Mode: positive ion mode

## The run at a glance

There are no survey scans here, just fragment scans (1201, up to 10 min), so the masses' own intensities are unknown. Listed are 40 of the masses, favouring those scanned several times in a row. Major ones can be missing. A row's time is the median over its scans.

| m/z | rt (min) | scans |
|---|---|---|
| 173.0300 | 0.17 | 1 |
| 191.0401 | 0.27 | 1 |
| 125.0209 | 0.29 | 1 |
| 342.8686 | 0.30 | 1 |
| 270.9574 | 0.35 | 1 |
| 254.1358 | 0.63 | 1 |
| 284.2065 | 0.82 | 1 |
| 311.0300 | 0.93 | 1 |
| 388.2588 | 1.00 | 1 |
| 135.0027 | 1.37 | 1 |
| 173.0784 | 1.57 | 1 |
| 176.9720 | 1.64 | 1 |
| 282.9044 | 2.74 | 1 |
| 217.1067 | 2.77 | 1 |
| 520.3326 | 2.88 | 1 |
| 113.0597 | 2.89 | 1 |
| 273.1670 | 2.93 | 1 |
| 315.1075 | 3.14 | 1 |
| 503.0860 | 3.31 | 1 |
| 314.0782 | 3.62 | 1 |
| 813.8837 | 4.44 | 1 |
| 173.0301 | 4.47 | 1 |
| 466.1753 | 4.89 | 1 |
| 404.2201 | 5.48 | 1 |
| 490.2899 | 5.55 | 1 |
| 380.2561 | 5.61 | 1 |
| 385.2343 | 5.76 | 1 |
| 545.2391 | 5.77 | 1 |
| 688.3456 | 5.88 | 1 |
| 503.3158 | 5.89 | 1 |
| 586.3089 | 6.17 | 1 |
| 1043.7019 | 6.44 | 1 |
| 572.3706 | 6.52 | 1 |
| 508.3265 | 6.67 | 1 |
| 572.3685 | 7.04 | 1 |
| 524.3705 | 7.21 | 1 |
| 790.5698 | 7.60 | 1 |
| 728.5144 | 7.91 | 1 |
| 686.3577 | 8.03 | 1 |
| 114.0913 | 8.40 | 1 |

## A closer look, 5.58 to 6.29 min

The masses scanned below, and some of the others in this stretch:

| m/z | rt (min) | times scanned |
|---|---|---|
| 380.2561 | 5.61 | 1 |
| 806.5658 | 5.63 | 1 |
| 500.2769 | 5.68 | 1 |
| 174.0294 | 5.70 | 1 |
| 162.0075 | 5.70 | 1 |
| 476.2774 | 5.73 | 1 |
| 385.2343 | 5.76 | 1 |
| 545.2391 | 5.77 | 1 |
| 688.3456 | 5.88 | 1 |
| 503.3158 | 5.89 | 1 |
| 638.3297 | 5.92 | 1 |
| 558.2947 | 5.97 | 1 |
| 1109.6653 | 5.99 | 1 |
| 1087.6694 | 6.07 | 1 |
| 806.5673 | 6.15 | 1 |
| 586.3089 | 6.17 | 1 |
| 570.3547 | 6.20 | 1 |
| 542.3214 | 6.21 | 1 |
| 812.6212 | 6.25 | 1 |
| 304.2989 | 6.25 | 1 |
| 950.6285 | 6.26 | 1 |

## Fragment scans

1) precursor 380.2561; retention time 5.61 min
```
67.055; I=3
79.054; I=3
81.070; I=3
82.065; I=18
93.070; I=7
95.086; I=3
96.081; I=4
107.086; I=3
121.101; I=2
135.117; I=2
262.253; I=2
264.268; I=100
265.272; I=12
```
C18H38NO5P, seen as [M+H]+: SPBP 18:1;O2. Only the carbons, unsaturation and extra oxygens of the chain are known.
Peaks:
- m/z 135.117 C10H15+
- m/z 121.101 C9H13+
- m/z 107.086 C8H11+
- m/z 96.081 C6H10N+
- m/z 95.086 C7H11+
- m/z 93.070 C7H9+
- m/z 82.065 C5H8N+
- m/z 81.070 C6H9+
- m/z 79.054 C6H7+
- m/z 67.055 C5H7+

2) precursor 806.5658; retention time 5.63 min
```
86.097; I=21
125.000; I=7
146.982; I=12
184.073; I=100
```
Lipid PC 38:6 (C46H80NO8P, [M+H]+); chains and positions are not fixed.
Peaks:
- m/z 184.073 C5H15NO4P+
- m/z 125.000 C2H6O4P+
- m/z 86.097 C5H12N+

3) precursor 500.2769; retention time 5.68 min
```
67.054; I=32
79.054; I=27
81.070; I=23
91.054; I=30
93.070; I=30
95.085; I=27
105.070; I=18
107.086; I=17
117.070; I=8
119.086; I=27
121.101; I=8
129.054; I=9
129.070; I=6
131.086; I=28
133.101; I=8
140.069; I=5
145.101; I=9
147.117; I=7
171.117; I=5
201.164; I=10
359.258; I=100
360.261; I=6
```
[M+H]+ of LPE 20:5, C25H42NO7P (rule-based lipid annotation). The chain is known only by its carbons and double bonds.
Peaks:
- m/z 359.258 C23H35O3+
- m/z 201.164 C15H21+
- m/z 171.117 C13H15+
- m/z 147.117 C11H15+
- m/z 145.101 C11H13+
- m/z 133.101 C10H13+
- m/z 131.086 C10H11+
- m/z 129.070 C10H9+
- m/z 129.054 C6H9O3+
- m/z 121.101 C9H13+
- m/z 119.086 C9H11+
- m/z 117.070 C9H9+
- m/z 107.086 C8H11+
- m/z 105.070 C8H9+
- m/z 95.085 C7H11+
- m/z 93.070 C7H9+
- m/z 91.054 C7H7+
- m/z 81.070 C6H9+
- m/z 79.054 C6H7+
- m/z 67.054 C5H7+

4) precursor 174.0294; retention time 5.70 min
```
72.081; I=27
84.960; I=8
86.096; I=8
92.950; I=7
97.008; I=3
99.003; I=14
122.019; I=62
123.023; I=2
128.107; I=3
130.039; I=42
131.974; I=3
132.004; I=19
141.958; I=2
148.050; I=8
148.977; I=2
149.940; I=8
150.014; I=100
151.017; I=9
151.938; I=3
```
Losses from the precursor: CO2 to 130.039. Small ions: 130.039 C7H4N3+.

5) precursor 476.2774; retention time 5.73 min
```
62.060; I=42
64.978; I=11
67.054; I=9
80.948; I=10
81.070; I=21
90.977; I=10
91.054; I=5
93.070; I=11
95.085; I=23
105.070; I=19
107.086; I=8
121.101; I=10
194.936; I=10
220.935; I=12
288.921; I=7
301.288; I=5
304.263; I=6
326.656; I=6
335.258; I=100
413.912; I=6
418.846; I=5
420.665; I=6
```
Level 3: LPE 18:3 | C23H42NO7P | [M+H]+. The chain is known only by its carbons and double bonds.
Peaks:
- m/z 335.258 C21H35O3+
- m/z 304.263 C20H34NO+
- m/z 301.288 C22H37+
- m/z 121.101 C9H13+
- m/z 107.086 C8H11+
- m/z 105.070 C8H9+
- m/z 95.085 C7H11+
- m/z 93.070 C7H9+
- m/z 91.054 C7H7+
- m/z 81.070 C6H9+
- m/z 67.054 C5H7+
- m/z 62.060 C2H8NO+

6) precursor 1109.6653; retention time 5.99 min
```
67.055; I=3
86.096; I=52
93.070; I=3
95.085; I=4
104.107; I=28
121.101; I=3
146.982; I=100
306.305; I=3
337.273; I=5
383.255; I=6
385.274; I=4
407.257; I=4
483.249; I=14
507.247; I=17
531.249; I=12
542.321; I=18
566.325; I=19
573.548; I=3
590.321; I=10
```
Small ions: 104.107 C5H14NO+, 86.096 C5H12N+. Often a marker: 104.107 (choline), 86.096 (leucine or isoleucine immonium); isomers are possible.

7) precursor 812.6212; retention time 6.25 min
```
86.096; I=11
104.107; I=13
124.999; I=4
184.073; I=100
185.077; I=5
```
Small ions: 104.107 C5H14NO+, 86.096 C5H12N+.

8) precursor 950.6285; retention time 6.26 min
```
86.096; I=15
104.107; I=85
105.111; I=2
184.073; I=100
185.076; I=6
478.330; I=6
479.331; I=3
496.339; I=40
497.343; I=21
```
Small ions: 104.107 C5H14NO+, 86.096 C5H12N+. Often a marker: 104.107 (choline); isomers are possible.

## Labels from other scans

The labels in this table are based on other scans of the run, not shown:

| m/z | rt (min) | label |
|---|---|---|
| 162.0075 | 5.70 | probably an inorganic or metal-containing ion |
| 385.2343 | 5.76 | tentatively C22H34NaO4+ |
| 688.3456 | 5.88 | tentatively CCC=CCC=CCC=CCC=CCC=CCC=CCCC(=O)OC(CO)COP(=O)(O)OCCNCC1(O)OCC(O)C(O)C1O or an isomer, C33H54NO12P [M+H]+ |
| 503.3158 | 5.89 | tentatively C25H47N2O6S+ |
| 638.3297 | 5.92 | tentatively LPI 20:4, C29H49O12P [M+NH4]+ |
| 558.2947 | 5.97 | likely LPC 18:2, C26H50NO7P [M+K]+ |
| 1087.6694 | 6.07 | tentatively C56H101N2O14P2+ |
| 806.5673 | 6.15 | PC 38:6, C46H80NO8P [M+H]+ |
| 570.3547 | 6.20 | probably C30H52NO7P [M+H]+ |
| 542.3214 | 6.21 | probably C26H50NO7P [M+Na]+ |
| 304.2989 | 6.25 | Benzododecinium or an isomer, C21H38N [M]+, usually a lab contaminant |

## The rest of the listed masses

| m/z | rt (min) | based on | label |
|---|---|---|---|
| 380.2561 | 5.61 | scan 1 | putatively SPBP 18:1;O2, C18H38NO5P [M+H]+ |
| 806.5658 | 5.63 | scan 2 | PC 38:6, C46H80NO8P [M+H]+ |
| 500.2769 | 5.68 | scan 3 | LPE 20:5, C25H42NO7P [M+H]+ |
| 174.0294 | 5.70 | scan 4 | unknown |
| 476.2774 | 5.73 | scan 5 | LPE 18:3, C23H42NO7P [M+H]+ |
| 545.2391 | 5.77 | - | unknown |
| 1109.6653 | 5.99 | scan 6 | unknown |
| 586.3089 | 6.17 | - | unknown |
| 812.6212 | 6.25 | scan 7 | unknown |
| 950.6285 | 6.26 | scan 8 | unknown |